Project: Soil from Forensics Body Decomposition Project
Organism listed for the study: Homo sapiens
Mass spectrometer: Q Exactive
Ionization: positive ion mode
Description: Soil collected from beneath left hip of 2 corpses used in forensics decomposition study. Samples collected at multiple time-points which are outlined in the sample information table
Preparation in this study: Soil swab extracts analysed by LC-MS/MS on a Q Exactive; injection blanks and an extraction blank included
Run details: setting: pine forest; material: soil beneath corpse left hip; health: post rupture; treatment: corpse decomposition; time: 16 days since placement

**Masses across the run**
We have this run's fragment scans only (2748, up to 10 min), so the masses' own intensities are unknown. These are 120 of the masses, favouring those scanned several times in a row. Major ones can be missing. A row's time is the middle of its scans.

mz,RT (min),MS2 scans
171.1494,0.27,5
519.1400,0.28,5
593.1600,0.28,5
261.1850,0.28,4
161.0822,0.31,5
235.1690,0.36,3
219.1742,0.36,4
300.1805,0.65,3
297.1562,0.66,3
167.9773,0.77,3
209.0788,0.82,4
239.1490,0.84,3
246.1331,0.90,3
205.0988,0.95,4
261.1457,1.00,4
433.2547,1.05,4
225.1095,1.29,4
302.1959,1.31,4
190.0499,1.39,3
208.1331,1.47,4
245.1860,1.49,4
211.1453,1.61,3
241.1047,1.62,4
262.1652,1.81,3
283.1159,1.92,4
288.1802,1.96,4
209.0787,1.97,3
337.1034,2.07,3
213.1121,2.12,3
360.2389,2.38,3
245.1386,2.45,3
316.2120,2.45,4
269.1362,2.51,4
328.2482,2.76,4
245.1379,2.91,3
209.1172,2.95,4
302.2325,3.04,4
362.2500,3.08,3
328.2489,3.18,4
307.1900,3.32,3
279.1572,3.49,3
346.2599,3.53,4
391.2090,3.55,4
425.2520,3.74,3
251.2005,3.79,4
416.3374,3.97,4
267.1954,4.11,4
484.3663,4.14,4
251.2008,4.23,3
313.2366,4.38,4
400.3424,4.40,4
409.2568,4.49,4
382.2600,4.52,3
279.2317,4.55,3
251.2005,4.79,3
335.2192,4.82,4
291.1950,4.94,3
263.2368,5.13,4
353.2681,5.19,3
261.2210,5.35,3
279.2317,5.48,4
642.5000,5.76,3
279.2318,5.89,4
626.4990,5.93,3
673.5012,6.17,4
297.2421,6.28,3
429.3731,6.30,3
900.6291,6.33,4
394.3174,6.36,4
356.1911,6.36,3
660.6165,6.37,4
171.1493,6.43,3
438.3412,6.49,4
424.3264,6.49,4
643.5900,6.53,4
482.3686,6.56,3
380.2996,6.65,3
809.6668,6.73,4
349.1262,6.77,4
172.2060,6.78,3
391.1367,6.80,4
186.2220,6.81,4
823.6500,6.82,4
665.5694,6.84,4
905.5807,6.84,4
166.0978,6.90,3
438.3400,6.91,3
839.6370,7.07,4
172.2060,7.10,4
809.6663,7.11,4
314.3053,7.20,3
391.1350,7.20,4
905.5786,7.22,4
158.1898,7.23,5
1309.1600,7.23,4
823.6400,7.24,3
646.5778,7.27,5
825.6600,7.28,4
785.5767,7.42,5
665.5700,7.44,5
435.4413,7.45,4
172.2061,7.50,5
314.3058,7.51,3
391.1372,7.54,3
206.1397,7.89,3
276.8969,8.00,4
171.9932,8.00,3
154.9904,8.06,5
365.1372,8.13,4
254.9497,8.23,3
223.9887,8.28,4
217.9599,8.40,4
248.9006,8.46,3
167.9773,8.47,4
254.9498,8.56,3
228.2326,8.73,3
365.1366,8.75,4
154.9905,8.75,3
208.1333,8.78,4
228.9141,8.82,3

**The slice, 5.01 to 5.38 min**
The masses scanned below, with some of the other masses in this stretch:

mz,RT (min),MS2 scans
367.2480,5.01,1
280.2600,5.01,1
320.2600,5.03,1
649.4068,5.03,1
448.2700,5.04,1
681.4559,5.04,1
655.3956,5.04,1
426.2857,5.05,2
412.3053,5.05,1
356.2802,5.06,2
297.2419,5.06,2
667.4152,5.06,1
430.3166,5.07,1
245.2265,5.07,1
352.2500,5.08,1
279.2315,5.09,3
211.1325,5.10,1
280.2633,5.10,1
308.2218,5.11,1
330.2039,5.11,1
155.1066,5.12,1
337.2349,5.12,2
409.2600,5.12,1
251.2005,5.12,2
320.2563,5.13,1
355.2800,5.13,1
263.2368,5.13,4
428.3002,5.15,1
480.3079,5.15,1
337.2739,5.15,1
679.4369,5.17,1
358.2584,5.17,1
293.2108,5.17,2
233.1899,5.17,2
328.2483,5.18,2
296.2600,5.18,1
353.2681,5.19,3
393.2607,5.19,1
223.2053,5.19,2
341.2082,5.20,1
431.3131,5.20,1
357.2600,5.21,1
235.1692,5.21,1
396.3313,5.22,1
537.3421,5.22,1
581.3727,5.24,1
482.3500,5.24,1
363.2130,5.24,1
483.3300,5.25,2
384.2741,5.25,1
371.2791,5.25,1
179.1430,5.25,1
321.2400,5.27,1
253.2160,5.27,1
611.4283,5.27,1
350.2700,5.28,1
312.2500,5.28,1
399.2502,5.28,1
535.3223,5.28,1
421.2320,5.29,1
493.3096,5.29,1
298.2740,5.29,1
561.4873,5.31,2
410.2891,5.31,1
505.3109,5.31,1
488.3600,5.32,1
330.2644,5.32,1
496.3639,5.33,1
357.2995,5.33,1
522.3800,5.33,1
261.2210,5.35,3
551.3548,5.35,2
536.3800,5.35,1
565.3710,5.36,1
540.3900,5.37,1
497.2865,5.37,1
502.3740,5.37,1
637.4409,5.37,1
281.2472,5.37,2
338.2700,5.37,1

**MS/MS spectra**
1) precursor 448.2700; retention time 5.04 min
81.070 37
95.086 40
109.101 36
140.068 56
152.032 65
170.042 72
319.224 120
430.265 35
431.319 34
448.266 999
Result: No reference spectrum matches. Formula: undetermined. Fragments with one fitting formula: 109.101 C8H13+, 95.086 C7H11+, 81.070 C6H9+.

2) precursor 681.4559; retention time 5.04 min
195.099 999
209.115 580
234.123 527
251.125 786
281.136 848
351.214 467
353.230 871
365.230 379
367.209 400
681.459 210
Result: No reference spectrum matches. Formula: undetermined.

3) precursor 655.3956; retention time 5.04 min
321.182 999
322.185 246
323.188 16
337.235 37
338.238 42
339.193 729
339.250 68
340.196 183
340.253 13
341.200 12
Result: Tentative composition C40H56NaO6+.
Assigned peaks: 321.182 C20H26NaO2+; 339.193 C20H28NaO3+; 339.250 C18H36NaO4+

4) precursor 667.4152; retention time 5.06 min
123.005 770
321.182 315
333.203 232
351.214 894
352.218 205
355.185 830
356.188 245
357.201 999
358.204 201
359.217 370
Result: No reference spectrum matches. Formula: undetermined.

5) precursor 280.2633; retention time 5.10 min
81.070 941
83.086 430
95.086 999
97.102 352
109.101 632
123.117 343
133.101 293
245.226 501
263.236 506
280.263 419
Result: Probably FA 18:2 amide, C18H33NO, as [M+H]+.
Assigned peaks: 81.070 C6H9+; 83.086 C6H11+; 95.086 C7H11+; 97.102 C7H13+; 109.101 C8H13+; 123.117 C9H15+; 245.226 C18H29+ loss of H2O + NH3; 263.236 C18H31O+ loss of NH3; 280.263 precursor

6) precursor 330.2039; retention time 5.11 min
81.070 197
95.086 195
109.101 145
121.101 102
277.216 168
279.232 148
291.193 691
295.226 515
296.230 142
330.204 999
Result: Ion C18H29NNaO3+, likely [M+Na]+ of C18H29NO3; structure open. Another ion of the same compound would help confirm this.
Assigned peaks: 81.070 C6H9+; 95.086 C7H11+; 109.101 C8H13+; 277.216 C18H29O2+ loss of NNaO; 291.193 C16H28NaO3+ loss of C2HN; 330.204 precursor

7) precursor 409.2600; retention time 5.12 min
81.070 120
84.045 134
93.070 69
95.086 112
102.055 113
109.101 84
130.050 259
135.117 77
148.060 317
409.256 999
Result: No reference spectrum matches. Formula: undetermined. Fragments with one fitting formula: 130.050 C5H8NO3+, 109.101 C8H13+, 102.055 C4H8NO2+, 95.086 C7H11+, 93.070 C7H9+, 84.045 C4H6NO+, 81.070 C6H9+. Commonly read as 84.045 (glutamate or glutamine fragment), though other structures fit.

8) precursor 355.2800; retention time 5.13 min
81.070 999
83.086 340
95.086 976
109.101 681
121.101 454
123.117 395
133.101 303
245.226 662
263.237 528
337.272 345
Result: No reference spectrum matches. Formula: undetermined. Fragments with one fitting formula: 123.117 C9H15+, 109.101 C8H13+, 95.086 C7H11+, 83.086 C6H11+, 81.070 C6H9+.

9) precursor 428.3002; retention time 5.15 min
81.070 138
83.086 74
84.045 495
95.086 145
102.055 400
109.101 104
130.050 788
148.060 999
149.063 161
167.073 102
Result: Ion C23H42NO6+, likely [M+H]+ of C23H41NO6; structure open. Likely class: Carboxylic acids and derivatives.
Assigned peaks: 81.070 C6H9+; 83.086 C6H11+; 84.045 C4H6NO+; 95.086 C7H11+; 102.055 C4H8NO2+; 109.101 C8H13+; 130.050 C5H8NO3+; 148.060 C5H10NO4+; 167.073 C12H9N+•

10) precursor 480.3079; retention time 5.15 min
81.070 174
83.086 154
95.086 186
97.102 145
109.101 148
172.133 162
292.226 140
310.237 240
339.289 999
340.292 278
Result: LPE 18:1, C23H46NO7P, [M+H]+; lysophosphatidylethanolamine by its class-specific fragments. Double-bond position and branching are not determined.
Assigned peaks: 81.070 C6H9+; 83.086 C6H11+; 95.086 C7H11+; 97.102 C7H13+; 109.101 C8H13+; 172.133 C9H18NO2+; 310.237 C18H32NO3+; 339.289 C21H39O3+

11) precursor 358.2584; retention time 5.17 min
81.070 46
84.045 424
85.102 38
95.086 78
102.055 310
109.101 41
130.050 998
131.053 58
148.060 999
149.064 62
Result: Level 2: C19H35NO5 | [M+H]+ | CCCCCCCCCCCCCC(=O)NC(CCC(=O)O)C(=O)O The spectrum does not place double bonds or branches.
Assigned peaks: 81.070 C6H9+; 84.045 C4H6NO+; 85.102 C6H13+; 95.086 C7H11+; 102.055 C4H8NO2+; 109.101 C8H13+; 130.050 C5H8NO3+; 148.060 C5H10NO4+

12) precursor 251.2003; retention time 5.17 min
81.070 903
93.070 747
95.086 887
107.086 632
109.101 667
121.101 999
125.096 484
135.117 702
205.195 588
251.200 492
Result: Composition C16H27O2+; not identified further.
Assigned peaks: 81.070 C6H9+; 93.070 C7H9+; 95.086 C7H11+; 107.086 C8H11+; 109.101 C8H13+; 125.096 C8H13O+; 205.195 C15H25+ loss of CH2O2; 251.200 precursor

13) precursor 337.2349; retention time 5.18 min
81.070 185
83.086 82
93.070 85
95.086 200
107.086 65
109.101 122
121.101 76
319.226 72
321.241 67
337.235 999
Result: Ion C18H34NaO4+, likely [M+Na]+ of C18H34O4; structure open. This scan alone may not settle the call.
Assigned peaks: 81.070 C6H9+; 83.086 C6H11+; 93.070 C7H9+; 95.086 C7H11+; 107.086 C8H11+; 109.101 C8H13+; 337.235 precursor

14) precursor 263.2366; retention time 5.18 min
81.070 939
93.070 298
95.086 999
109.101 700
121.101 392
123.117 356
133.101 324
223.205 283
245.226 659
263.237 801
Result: Comes out with scan 5, and the two masses fit one molecule, C18H33NO, as [M+H]+ there and [M+H-NH3]+ here. That would make the ion C18H31O+.
Assigned peaks: 81.070 C6H9+; 93.070 C7H9+; 95.086 C7H11+; 109.101 C8H13+; 123.117 C9H15+; 223.205 C15H27O+ loss of C3H4; 245.226 C18H29+ loss of H2O; 263.237 precursor

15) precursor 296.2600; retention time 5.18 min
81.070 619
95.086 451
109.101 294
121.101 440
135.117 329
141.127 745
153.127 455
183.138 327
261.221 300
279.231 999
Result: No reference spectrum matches. Formula: undetermined. Fragments with one fitting formula: 153.127 C10H17O+, 141.127 C9H17O+, 109.101 C8H13+, 95.086 C7H11+, 81.070 C6H9+.

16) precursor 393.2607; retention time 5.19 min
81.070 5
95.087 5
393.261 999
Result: Tentative composition C21H38NaO5+. This scan alone may not settle the call.

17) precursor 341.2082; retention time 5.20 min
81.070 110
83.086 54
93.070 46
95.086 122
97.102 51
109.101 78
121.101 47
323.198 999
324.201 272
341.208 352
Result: Ion C20H30NaO3+, likely [M+Na]+ of C20H30O3; structure open.
Assigned peaks: 81.070 C6H9+; 83.086 C6H11+; 93.070 C7H9+; 95.086 C7H11+; 97.102 C7H13+; 109.101 C8H13+; 323.198 C20H28NaO2+ loss of H2O; 341.208 precursor

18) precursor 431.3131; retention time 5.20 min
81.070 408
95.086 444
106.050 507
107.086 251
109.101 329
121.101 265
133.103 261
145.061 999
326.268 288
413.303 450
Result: Ion C22H43N2O6+, likely [M+H]+ of C22H42N2O6; structure open. Likely class: Carboxylic acids and derivatives.
Assigned peaks: 81.070 C6H9+; 95.086 C7H11+; 106.050 C3H8NO3+; 107.086 C8H11+; 109.101 C8H13+; 145.061 C5H9N2O3+; 326.268 C19H36NO3+
Candidates for C22H42N2O6 [M+H]+, with the chance of each: N-3-hydroxy-13-methyl-hexadecanoyl glycyl-serine, CC(C)CCCCCCCCCCCC(O)CC(=O)NCC(=O)NC(CO)C(=O)O 0.11; CCCCCCCCCCCCCCC(O)CC(=O)NCC(=O)NC(CO)C(=O)O (in silico) 0.08; something else 0.81

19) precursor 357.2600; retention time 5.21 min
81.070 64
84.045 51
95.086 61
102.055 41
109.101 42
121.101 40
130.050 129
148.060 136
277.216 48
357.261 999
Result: Tentative composition C18H38NaO5+. Another ion of the same compound would help confirm this.
Assigned peaks: 81.070 C6H9+; 95.086 C7H11+; 109.101 C8H13+; 357.261 precursor

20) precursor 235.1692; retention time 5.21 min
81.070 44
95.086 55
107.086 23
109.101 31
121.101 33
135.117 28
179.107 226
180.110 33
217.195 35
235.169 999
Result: Ion C15H23O2+, likely [M+H]+ of C15H22O2; structure open.
Assigned peaks: 81.070 C6H9+; 95.086 C7H11+; 107.086 C8H11+; 109.101 C8H13+; 179.107 C11H15O2+ loss of C4H8; 235.169 precursor
Candidates for C15H22O2 [M+H]+, with the chance of each: 3,5-Ditert-butyl-4-hydroxybenzaldehyde, CC(C)(C)c1cc(C=O)cc(C(C)(C)C)c1O 0.11; 3,5-Di-tert-butylsalicylaldehyde, CC(C)(C)c1cc(C=O)c(O)c(C(C)(C)C)c1 0.11; 3,5-Di-tert-butylbenzoic acid, CC(C)(C)c1cc(C(=O)O)cc(C(C)(C)C)c1 0.04; something else 0.74

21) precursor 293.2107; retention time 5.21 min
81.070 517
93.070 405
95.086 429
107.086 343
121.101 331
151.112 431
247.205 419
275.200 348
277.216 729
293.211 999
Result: Composition C18H29O3+; not identified further. Likely class: Fatty Acyls.
Assigned peaks: 81.070 C6H9+; 93.070 C7H9+; 95.086 C7H11+; 107.086 C8H11+; 151.112 C10H15O+; 247.205 C17H27O+ loss of CH2O2; 275.200 C18H27O2+ loss of H2O; 293.211 precursor

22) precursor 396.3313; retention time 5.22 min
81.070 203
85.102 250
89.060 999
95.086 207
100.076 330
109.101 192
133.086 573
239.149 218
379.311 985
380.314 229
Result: Tentative composition C20H46NO6+.
Assigned peaks: 81.070 C6H9+; 85.102 C6H13+; 89.060 C4H9O2+; 95.086 C7H11+; 109.101 C8H13+; 239.149 C10H23O6+

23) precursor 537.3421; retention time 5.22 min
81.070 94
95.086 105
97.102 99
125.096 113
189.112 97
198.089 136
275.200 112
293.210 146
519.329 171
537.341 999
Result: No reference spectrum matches. Formula: undetermined. Fragments with one fitting formula: 125.096 C8H13O+, 97.102 C7H13+, 95.086 C7H11+, 81.070 C6H9+.

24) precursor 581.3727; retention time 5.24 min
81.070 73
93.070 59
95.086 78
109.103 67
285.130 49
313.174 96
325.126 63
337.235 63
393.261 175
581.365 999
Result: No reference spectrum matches. Formula: undetermined. Fragments with one fitting formula: 95.086 C7H11+, 93.070 C7H9+, 81.070 C6H9+.

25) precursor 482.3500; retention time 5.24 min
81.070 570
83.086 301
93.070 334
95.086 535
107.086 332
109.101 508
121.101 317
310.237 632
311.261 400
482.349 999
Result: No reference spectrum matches. Formula: undetermined. Fragments with one fitting formula: 109.101 C8H13+, 107.086 C8H11+, 95.086 C7H11+, 93.070 C7H9+, 83.086 C6H11+, 81.070 C6H9+.

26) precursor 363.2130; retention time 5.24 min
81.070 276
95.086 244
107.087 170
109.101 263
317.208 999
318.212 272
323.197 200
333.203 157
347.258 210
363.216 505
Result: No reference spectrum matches. Formula candidates: C17H35N2O2S2+ 0.33; C16H31N2O7+ 0.25. Neutral losses: CH2O to 333.203, CH2O2 to 317.208. Fragments with one fitting formula: 109.101 C8H13+, 95.086 C7H11+, 81.070 C6H9+.

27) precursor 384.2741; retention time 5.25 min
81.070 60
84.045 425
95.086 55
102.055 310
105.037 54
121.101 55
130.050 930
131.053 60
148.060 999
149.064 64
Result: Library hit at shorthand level: FA 16:1 amide of glutamic acid | C21H37NO5 | [M+H]+. Class: N-acyl amide.
Assigned peaks: 81.070 C6H9+; 84.045 C4H6NO+; 95.086 C7H11+; 102.055 C4H8NO2+; 130.050 C5H8NO3+; 148.060 C5H10NO4+

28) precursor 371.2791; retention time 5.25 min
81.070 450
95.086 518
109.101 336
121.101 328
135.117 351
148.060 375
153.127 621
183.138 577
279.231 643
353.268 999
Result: Ion C21H39O5+, likely [M+H]+ of C21H38O5; structure open.
Assigned peaks: 81.070 C6H9+; 95.086 C7H11+; 109.101 C8H13+; 153.127 C10H17O+; 183.138 C11H19O2+; 279.231 C18H31O2+ loss of C3H8O3; 353.268 C21H37O4+ loss of H2O

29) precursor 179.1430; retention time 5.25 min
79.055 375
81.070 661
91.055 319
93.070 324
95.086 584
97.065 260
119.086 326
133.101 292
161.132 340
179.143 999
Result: Composition C12H19O+; not identified further.
Assigned peaks: 79.055 C6H7+; 81.070 C6H9+ loss of C6H10O; 91.055 C7H7+ loss of C5H12O; 93.070 C7H9+ loss of C5H10O; 95.086 C7H11+ loss of C5H8O; 97.065 C6H9O+ loss of C6H10; 119.086 C9H11+ loss of C3H8O; 161.132 C12H17+ loss of H2O; 179.143 precursor

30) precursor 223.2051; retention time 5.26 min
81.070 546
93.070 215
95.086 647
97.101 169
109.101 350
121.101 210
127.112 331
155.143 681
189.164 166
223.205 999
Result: Ion C15H27O+, likely [M+H]+ of C15H26O; structure open.
Assigned peaks: 81.070 C6H9+; 93.070 C7H9+; 95.086 C7H11+; 97.101 C7H13+; 109.101 C8H13+; 127.112 C8H15O+ loss of C7H12; 155.143 C10H19O+ loss of C5H8; 189.164 C14H21+; 223.205 precursor

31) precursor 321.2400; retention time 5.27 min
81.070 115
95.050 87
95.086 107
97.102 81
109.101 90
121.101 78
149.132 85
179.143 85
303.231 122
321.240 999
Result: Tentative composition C18H34NaO3+. This scan alone may not settle the call.
Assigned peaks: 81.070 C6H9+; 95.050 C6H7O+; 95.086 C7H11+; 97.102 C7H13+; 109.101 C8H13+; 149.132 C11H17+; 179.143 C12H19O+; 321.240 precursor

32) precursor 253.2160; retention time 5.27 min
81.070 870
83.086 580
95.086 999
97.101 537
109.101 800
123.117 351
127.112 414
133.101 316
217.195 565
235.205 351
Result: Composition C16H29O2+; not identified further. Likely class: Fatty Acyls.
Assigned peaks: 81.070 C6H9+; 83.086 C6H11+; 95.086 C7H11+; 97.101 C7H13+; 109.101 C8H13+; 123.117 C9H15+; 127.112 C8H15O+; 217.195 C16H25+ loss of 2 H2O; 235.205 C16H27O+ loss of H2O

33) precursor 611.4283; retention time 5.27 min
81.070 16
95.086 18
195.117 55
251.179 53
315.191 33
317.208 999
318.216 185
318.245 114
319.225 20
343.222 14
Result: A weak lead: FA 18:3;O, C18H30O3, [2M+Na]+. Another ion of the same compound would help confirm this.
Assigned peaks: 195.117 C15H15+; 251.179 C19H23+; 317.208 C18H30NaO3+

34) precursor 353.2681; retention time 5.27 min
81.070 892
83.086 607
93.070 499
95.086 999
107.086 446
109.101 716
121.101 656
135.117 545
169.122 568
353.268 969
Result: Appears at about the same time as scan 28, and the two masses fit one molecule, C21H38O5, as [M+H]+ there and [M+H-H2O]+ here. That would make the ion C21H37O4+.
Assigned peaks: 81.070 C6H9+; 83.086 C6H11+; 93.070 C7H9+; 95.086 C7H11+; 107.086 C8H11+; 109.101 C8H13+; 169.122 C10H17O2+; 353.268 precursor

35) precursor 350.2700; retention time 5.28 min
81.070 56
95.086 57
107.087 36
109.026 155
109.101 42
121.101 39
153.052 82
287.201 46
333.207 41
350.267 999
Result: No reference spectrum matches. Formula: undetermined. Fragments with one fitting formula: 109.101 C8H13+, 95.086 C7H11+, 81.070 C6H9+.

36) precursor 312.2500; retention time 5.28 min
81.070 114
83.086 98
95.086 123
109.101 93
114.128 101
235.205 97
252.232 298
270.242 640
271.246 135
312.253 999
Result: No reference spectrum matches. Formula: undetermined. Fragments with one fitting formula: 114.128 C7H16N+, 109.101 C8H13+, 95.086 C7H11+, 83.086 C6H11+, 81.070 C6H9+.

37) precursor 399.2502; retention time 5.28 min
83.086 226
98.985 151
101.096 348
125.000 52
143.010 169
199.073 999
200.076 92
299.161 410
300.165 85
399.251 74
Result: Tentative: Tri(butoxyethyl)phosphate (C18H39O7P, [M+H]+), CCCCOCCOP(=O)(OCCOCCCC)OCCOCCCC, or a close isomer. Compound class: Organic acids and derivatives > Organic phosphoric acids and derivatives.
Assigned peaks: 83.086 C6H11+; 98.985 H4O4P+; 101.096 C6H13O+; 125.000 C2H6O4P+; 143.010 C2H8O5P+; 199.073 C6H16O5P+; 299.161 C12H28O6P+; 399.251 precursor

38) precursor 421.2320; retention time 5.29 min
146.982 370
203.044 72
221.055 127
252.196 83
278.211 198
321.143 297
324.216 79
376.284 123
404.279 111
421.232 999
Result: Appears at about the same time as scan 37, and the two masses fit one molecule, C18H39O7P, as [M+H]+ there and [M+Na]+ here. [M+Na]+ of C18H39O7P; best candidate, uncertain: Tri(butoxyethyl)phosphate, CCCCOCCOP(=O)(OCCOCCCC)OCCOCCCC. Likely class: Organic phosphoric acids and derivatives.
Assigned peaks: 146.982 C2H5NaO4P+; 203.044 C6H13NaO4P+; 221.055 C6H15NaO5P+; 321.143 C12H27NaO6P+; 421.232 precursor
Candidates for C18H39O7P [M+Na]+, with the chance of each: Tri(butoxyethyl)phosphate, CCCCOCCOP(=O)(OCCOCCCC)OCCOCCCC 0.61; something else 0.39

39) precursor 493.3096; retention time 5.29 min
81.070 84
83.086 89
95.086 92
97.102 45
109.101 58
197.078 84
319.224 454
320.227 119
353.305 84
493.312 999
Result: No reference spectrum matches. Formula: undetermined. Fragments with one fitting formula: 109.101 C8H13+, 97.102 C7H13+, 95.086 C7H11+, 83.086 C6H11+, 81.070 C6H9+.

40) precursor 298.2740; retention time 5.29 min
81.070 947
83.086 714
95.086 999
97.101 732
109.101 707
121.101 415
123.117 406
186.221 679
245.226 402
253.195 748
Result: Composition C18H36NO2+; not identified further. Likely class: Fatty Acyls.
Assigned peaks: 81.070 C6H9+; 83.086 C6H11+; 95.086 C7H11+; 97.101 C7H13+; 109.101 C8H13+; 123.117 C9H15+; 186.221 C12H28N+; 245.226 C18H29+ loss of 2 H2O + NH3
Candidates for C18H35NO2 [M+H]+, with the chance of each: CCCCCCCCCC(=O)CCCCCCCC(N)=O (in silico) 0.17; 8-(3-octyloxiran-2-yl)octanamide, CCCCCCCCC1OC1CCCCCCCC(N)=O 0.04; something else 0.79

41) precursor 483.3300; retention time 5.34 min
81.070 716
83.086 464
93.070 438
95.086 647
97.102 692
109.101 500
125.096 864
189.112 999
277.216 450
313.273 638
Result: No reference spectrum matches. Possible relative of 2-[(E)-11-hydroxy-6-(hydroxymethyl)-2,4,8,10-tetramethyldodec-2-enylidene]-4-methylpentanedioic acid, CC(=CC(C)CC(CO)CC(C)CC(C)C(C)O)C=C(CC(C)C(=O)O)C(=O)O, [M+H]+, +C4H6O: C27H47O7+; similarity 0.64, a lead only. Formula candidates: C27H47O7+ 0.35. Fragments with one fitting formula: 125.096 C8H13O+, 109.101 C8H13+, 97.102 C7H13+, 95.086 C7H11+, 93.070 C7H9+, 83.086 C6H11+, 81.070 C6H9+.

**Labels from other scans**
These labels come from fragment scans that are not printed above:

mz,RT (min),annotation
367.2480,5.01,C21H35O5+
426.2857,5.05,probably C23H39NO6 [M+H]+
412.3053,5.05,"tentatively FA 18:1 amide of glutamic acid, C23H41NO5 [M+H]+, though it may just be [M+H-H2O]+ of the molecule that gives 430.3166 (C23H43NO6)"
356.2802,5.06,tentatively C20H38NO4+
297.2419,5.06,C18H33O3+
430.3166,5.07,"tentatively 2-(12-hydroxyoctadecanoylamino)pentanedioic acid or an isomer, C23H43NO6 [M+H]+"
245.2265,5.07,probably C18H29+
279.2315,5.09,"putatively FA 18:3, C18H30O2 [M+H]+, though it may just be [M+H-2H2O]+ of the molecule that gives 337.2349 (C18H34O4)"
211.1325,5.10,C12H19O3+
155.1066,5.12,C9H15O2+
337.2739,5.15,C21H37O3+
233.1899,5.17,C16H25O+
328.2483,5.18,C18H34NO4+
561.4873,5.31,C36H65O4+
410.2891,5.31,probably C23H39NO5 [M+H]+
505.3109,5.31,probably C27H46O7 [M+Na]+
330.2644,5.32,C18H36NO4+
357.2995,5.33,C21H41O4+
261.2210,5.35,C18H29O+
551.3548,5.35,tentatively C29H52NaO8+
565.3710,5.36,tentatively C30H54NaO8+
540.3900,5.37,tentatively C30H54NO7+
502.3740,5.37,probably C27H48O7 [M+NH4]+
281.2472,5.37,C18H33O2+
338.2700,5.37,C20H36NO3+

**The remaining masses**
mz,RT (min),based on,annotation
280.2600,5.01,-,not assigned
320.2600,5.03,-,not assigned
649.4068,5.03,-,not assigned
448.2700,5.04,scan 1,not assigned
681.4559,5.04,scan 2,not assigned
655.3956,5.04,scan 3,tentatively C40H56NaO6+
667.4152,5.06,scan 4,not assigned
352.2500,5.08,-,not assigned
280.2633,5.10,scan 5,"likely FA 18:2 amide, C18H33NO [M+H]+"
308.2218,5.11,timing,probably [M+H]+ of the molecule that gives 330.2039 (C18H29NO3)
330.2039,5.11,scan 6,probably C18H29NO3 [M+Na]+
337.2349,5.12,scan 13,probably C18H34O4 [M+Na]+
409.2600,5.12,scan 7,not assigned
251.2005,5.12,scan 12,C16H27O2+
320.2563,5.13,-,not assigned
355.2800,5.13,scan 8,not assigned
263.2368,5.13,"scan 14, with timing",probably [M+H-NH3]+ of the molecule that gives 280.2633 (likely FA 18:2 amide)
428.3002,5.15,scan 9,probably C23H41NO6 [M+H]+
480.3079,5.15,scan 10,"LPE 18:1, C23H46NO7P [M+H]+"
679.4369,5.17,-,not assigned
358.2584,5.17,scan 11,"putatively CCCCCCCCCCCCCC(=O)NC(CCC(=O)O)C(=O)O or an isomer, C19H35NO5 [M+H]+"
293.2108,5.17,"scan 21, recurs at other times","C18H29O3+ (perhaps background, or a peak's tail)"
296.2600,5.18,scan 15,not assigned
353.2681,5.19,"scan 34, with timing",probably [M+H-H2O]+ of the molecule that gives 371.2791 (C21H38O5)
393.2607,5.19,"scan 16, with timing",probably [M+Na]+ of the molecule that gives 371.2791 (C21H38O5)
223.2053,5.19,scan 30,probably C15H26O [M+H]+
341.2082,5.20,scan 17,probably C20H30O3 [M+Na]+
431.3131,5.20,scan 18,probably C22H42N2O6 [M+H]+
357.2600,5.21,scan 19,tentatively C18H38NaO5+
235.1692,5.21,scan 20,probably C15H22O2 [M+H]+
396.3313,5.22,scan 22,tentatively C20H46NO6+
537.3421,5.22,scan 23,not assigned
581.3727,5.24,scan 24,not assigned
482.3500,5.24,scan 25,not assigned
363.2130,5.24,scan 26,not assigned
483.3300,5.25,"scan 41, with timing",probably [M+H]+ of the molecule that gives 505.3109 (C27H46O7)
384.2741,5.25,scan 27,"putatively FA 16:1 amide of glutamic acid, C21H37NO5 [M+H]+"
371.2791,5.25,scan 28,probably C21H38O5 [M+H]+
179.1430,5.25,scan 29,C12H19O+
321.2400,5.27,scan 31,tentatively C18H34NaO3+
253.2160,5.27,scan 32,C16H29O2+
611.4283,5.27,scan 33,"tentatively FA 18:3;O, C18H30O3 [2M+Na]+"
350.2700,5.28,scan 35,not assigned
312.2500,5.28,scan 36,not assigned
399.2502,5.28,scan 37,"tentatively Tri(butoxyethyl)phosphate or an isomer, C18H39O7P [M+H]+, usually a lab contaminant"
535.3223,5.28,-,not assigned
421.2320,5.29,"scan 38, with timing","probably [M+Na]+ of the molecule that gives 399.2502 (tentatively Tri(butoxyethyl)phosphate or an isomer), usually a lab contaminant"
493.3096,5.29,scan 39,not assigned
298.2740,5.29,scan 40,C18H36NO2+
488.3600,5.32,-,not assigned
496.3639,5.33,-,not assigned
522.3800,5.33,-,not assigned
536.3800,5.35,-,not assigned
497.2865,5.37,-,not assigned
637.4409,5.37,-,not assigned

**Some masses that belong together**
- At 5.10 min, 2 masses probably come from one molecule, likely FA 18:2 amide (C18H33NO): 280.2633 [M+H]+ and 263.2368 [M+H-NH3]+.
- At 5.11 min, 2 masses probably come from one molecule, C18H29NO3: 330.2039 [M+Na]+ and 308.2218 [M+H]+.
- At 5.25 min, 3 masses probably come from one molecule, C21H38O5: 371.2791 [M+H]+, 393.2607 [M+Na]+ and 353.2681 [M+H-H2O]+.
- At 5.28 min, 2 masses probably come from one molecule, tentatively Tri(butoxyethyl)phosphate or an isomer (C18H39O7P), usually a lab contaminant: 399.2502 [M+H]+ and 421.2320 [M+Na]+.
- At 5.31 min, 2 masses probably come from one molecule, C27H46O7: 505.3109 [M+Na]+ and 483.3300 [M+H]+.